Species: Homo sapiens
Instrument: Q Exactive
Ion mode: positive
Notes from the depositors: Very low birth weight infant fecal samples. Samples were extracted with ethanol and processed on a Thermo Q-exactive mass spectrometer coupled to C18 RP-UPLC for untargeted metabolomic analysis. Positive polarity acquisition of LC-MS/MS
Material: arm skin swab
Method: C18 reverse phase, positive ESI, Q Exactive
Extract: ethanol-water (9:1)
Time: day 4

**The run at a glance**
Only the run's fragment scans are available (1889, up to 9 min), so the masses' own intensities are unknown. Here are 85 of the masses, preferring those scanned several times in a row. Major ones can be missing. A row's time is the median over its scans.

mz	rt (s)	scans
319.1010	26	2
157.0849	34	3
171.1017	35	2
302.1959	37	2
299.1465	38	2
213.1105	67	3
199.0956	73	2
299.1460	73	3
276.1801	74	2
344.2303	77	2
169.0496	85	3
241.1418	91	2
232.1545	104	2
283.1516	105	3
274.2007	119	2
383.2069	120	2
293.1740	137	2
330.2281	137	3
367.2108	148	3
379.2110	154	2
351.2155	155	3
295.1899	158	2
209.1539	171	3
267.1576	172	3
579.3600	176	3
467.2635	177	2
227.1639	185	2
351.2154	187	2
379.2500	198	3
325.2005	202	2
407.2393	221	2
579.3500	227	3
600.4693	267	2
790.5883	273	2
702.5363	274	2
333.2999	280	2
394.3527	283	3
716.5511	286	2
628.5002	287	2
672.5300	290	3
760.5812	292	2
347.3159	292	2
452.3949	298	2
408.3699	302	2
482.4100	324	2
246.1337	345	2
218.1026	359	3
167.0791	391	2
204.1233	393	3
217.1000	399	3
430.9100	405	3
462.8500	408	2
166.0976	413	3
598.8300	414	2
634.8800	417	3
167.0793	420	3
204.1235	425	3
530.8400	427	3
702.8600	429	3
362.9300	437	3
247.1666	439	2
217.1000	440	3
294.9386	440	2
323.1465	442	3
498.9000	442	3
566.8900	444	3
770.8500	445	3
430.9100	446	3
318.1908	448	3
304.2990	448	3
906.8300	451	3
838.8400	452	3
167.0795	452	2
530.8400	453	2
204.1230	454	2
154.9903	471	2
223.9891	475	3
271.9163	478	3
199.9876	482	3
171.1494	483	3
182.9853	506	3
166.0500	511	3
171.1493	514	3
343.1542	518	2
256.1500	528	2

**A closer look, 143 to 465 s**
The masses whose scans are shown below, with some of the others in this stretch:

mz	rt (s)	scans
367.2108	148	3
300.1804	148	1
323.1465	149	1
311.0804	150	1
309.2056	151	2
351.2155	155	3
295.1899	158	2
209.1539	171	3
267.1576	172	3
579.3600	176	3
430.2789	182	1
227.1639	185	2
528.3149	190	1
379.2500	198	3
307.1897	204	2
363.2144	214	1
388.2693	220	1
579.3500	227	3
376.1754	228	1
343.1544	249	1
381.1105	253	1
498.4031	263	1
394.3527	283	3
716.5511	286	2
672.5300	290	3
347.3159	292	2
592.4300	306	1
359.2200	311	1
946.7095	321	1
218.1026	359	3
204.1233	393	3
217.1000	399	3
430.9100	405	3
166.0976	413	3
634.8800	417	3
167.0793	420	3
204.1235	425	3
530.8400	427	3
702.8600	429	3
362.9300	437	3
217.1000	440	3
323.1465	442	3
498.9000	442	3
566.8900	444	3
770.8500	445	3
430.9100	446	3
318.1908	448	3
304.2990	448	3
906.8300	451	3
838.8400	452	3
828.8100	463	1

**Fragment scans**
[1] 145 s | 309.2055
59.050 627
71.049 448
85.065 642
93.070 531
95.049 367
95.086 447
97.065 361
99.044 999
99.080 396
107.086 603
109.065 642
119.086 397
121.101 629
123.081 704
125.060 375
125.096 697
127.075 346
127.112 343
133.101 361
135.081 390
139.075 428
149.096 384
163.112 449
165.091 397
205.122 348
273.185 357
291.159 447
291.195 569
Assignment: Ion formula C18H29O4+; adduct and structure open.

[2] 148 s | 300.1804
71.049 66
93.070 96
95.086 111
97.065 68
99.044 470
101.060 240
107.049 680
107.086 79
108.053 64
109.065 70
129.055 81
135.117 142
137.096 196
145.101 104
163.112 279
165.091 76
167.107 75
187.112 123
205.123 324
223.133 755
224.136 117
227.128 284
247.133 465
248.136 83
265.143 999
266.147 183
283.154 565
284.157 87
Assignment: Assigned ions: 265.143 C15H21O4+, 223.133 C13H19O3+, 107.049 C7H7O+. C15H26NO5+; most likely C15H22O5 as [M+NH4]+. No structure assigned.
Possible structures for C15H22O5 [M+NH4]+ (probability):
  8% artemisinin, CC1CCC2C(C)C(=O)OC3OC4(C)CCC1C32OO4
  4% Pleurospiroketal A, C=C1C2CCC(C)(O)C(O)C2OC12OC(C)(C)CC2=O
  4% 4,4-bis(2-oxopropyl)nonane-2,5,8-trione, CC(=O)CCC(=O)C(CC(C)=O)(CC(C)=O)CC(C)=O
  3% C=C1C(=O)OC(CC(C)=O)C1CC(=O)C(C)CCCO
  81% none of these

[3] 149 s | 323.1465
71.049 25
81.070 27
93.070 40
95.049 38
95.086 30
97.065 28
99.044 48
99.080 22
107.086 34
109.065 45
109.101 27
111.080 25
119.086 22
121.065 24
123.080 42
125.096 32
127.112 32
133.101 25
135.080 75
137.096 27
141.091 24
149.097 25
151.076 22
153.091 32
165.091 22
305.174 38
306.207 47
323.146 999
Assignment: Ion formula C15H24NaO6+; adduct and structure open. Another ion of the same compound would help confirm this.

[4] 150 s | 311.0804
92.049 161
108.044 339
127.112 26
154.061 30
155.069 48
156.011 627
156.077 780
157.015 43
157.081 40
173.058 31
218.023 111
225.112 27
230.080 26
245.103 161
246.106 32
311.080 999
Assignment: Neutral formula C12H14N4O4S ([M+H]+); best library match Sulfadimethoxine, SMILES COc1cc(NS(=O)(=O)c2ccc(N)cc2)nc(OC)n1. The isomer Sulfadoxine (COc1ncnc(NS(=O)(=O)c2ccc(N)cc2)c1OC) fits about as well. (Benzene and substituted derivatives)

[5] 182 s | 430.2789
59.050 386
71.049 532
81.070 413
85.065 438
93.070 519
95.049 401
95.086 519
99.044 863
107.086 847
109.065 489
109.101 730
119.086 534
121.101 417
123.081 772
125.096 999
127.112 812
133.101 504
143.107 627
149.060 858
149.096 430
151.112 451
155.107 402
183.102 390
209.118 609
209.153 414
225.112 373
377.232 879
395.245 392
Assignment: Fragment formulas: 377.232 C22H33O5+, 149.060 C9H9O2+, 99.044 C5H7O2+. C22H40NO7+; most likely C22H36O7 as [M+NH4]+. No structure assigned.
Possible structures for C22H36O7 [M+NH4]+ (probability):
  11% CCC(C)COCCOCCOCCOCCOCCOC(=O)c1ccccc1
  11% CCCCCOCCOCCOCCOCCOCCOC(=O)c1ccccc1
  78% none of these

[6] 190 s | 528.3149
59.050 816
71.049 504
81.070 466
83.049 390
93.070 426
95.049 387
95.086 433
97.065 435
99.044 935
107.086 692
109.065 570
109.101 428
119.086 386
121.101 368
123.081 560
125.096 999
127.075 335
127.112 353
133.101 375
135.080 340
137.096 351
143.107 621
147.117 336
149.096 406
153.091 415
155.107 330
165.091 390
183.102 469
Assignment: Fragments with one fitting formula: 107.086 C8H11+, 95.086 C7H11+, 81.070 C6H9+, 71.049 C4H7O+, 59.050 C3H7O+. Ranked ion formulas (unconfirmed): C27H46NO9+, score 0.28; C31H46NO4S+, score 0.09. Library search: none.

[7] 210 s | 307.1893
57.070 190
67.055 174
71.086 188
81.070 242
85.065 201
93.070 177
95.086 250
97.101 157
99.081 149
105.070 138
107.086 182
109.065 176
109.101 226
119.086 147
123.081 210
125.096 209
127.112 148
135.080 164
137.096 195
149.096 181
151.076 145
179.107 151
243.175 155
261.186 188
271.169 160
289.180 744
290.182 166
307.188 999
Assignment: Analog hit: FA 18:3;O2 | [M+H-H2O]+ | delta +13.9793 | +O -H2. That gives C18H27O4+. Treat the relationship as a lead only.

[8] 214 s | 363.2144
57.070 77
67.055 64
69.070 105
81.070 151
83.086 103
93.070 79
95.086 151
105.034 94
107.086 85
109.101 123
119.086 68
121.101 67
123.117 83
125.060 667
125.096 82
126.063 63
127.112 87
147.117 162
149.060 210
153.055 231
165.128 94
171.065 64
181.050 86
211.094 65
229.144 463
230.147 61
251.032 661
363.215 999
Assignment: Ion formula C19H32NaO5+; adduct and structure open. Another ion of the same compound would help confirm this.

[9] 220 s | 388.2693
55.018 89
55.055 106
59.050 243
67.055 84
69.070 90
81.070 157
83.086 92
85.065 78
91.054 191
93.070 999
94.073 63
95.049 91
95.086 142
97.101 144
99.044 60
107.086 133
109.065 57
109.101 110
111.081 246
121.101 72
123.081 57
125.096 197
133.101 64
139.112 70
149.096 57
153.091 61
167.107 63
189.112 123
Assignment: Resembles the [M+NH4]+ spectrum of Bonactin (CCC(O)CC1CCC(C(C)C(=O)OC(C)CC2CCC(C(C)C(=O)O)O2)O1, m/z 418.2799); the precursor differs by -CH2O. Formula C20H34O6, [M+NH4]+. The formula is firmer than the structure.

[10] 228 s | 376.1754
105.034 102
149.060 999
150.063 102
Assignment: Best structure, with high confidence: Triethylene glycol dibenzoate, O=C(OCCOCCOCCOC(=O)c1ccccc1)c1ccccc1 (C20H22O6, [M+NH4]+). Class: Benzene and substituted derivatives.
Possible structures for C20H22O6 [M+NH4]+ (probability):
  97% Triethylene glycol dibenzoate, O=C(OCCOCCOCCOC(=O)c1ccccc1)c1ccccc1
  3% none of these

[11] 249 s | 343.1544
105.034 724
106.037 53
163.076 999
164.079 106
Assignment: Assigned ions: 163.076 C10H11O2+, 105.034 C7H5O+. [M+H]+ of C20H22O5; best candidate, uncertain: Di(propylene glycol) dibenzoate, CC(COCC(C)OC(=O)c1ccccc1)OC(=O)c1ccccc1. Class: Benzene and substituted derivatives.
Possible structures for C20H22O5 [M+H]+ (probability):
  61% Di(propylene glycol) dibenzoate, CC(COCC(C)OC(=O)c1ccccc1)OC(=O)c1ccccc1
  11% 2-(2-benzoyloxypropoxy)propyl benzoate, CC(COC(=O)c1ccccc1)OCC(C)OC(=O)c1ccccc1
  10% 3-(3-benzoyloxypropoxy)propyl benzoate, O=C(OCCCOCCCOC(=O)c1ccccc1)c1ccccc1
  9% 2-(1-benzoyloxypropan-2-yloxy)propyl benzoate, CC(COC(=O)c1ccccc1)OC(C)COC(=O)c1ccccc1
  9% none of these

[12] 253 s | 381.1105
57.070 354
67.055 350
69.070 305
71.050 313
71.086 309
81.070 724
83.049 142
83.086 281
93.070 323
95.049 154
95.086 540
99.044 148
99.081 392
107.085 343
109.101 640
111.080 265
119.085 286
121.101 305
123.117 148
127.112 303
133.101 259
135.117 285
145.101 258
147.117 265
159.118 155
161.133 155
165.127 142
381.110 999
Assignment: Appears at about the same time as scan 11, and together they fit one molecule, C20H22O5, as [M+H]+ there and [M+K]+ here. So this ion is probably C20H22KO5+.

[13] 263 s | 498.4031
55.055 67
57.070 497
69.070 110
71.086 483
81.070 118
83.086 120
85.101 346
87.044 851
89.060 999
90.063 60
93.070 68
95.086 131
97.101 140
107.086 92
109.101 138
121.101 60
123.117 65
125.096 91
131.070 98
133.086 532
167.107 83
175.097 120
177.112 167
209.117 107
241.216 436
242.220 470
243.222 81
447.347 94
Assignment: Peaks explained: 89.060 C4H9O2+, 87.044 C4H7O2+. C25H56NO8+; most likely C25H52O8 as [M+NH4]+. No structure assigned. Class: Organooxygen compounds.
Possible structures for C25H52O8 [M+NH4]+ (probability):
  47% CCCCCCCCCCCOCCOCCOCCOCCOCCOCCOCCO
  53% none of these

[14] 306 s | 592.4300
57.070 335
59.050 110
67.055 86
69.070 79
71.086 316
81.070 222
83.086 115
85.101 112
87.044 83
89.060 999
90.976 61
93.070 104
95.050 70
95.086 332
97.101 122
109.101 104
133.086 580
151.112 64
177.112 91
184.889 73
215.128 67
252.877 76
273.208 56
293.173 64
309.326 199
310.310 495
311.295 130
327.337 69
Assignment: Ion formula probably C35H59O7+. What was isolated is the M+1 isotope of that ion.

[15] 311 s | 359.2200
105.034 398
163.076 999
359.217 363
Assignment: Ion formula C22H31O4+; adduct and structure open. May be an in-source fragment.

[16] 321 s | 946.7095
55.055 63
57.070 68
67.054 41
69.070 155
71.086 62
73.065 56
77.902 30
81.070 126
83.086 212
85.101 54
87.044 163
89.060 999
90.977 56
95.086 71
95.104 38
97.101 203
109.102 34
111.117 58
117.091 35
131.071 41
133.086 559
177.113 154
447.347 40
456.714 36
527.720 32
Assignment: Assigned ions: 133.086 C6H13O3+, 89.060 C4H9O2+, 83.086 C6H11+. Tentatively CCCCCCCCC=CCCCCCCCCOCCOCCOCCOCCOCCOCCOCCOCCOCCOCCOCCOCCOCCOCCOCCO or a related isomer (C48H96O16, [M+NH4]+).
Possible structures for C48H96O16 [M+NH4]+ (probability):
  38% CCCCCCCCC=CCCCCCCCCOCCOCCOCCOCCOCCOCCOCCOCCOCCOCCOCCOCCOCCOCCOCCO
  62% none of these

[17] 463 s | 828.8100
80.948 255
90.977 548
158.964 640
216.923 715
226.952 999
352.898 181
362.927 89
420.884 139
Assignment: Reads as salt cluster ion (C11H11O22ClNa13+).

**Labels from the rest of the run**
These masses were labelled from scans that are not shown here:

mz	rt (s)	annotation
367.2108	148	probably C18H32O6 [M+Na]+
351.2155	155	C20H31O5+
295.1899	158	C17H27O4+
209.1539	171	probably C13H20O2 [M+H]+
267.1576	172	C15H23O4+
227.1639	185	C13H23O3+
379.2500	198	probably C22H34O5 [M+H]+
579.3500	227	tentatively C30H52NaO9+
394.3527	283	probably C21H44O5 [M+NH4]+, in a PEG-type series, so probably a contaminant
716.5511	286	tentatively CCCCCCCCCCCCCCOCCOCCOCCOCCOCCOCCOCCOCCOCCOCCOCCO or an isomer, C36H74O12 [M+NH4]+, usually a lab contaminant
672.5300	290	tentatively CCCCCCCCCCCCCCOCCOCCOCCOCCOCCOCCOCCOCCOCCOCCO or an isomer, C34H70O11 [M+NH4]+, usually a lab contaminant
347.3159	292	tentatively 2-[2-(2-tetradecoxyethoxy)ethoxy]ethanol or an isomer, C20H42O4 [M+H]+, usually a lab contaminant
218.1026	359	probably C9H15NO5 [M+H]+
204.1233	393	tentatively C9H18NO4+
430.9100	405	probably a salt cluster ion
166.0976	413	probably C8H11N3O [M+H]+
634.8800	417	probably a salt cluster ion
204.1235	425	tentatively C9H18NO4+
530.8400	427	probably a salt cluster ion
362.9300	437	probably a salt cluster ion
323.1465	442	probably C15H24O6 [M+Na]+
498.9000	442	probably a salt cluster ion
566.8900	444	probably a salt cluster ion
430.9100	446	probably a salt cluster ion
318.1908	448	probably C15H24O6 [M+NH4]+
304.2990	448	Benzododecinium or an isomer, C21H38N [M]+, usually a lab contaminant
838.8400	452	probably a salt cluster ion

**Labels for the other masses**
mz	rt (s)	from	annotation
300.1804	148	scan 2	probably C15H22O5 [M+NH4]+
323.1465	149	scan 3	probably C15H24NaO6+
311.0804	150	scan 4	putatively Sulfadimethoxine or an isomer, C12H14N4O4S [M+H]+, often an added standard
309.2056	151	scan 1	C18H29O4+
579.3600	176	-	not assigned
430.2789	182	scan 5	probably C22H36O7 [M+NH4]+
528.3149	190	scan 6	not assigned
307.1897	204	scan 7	C18H27O4+
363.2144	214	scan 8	probably C19H32NaO5+
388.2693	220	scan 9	probably C20H34O6 [M+NH4]+
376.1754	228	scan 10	Triethylene glycol dibenzoate, C20H22O6 [M+NH4]+, usually a lab contaminant
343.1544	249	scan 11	tentatively Di(propylene glycol) dibenzoate, C20H22O5 [M+H]+, usually a lab contaminant
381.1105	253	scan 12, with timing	probably [M+K]+ of the molecule that gives 343.1544 (tentatively Di(propylene glycol) dibenzoate), usually a lab contaminant
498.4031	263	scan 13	probably C25H52O8 [M+NH4]+
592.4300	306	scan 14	perhaps an isotope peak of C35H59O7+
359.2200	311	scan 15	probably C22H31O4+
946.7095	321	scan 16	tentatively CCCCCCCCC=CCCCCCCCCOCCOCCOCCOCCOCCOCCOCCOCCOCCOCCOCCOCCOCCOCCOCCO or an isomer, C48H96O16 [M+NH4]+, usually a lab contaminant
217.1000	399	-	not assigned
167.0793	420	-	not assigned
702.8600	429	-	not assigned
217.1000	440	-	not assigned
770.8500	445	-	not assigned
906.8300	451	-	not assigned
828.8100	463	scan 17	probably a salt cluster ion

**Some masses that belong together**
- At 249 s, 2 masses probably come from one molecule, tentatively Di(propylene glycol) dibenzoate (C20H22O5), usually a lab contaminant: 343.1544 [M+H]+ and 381.1105 [M+K]+.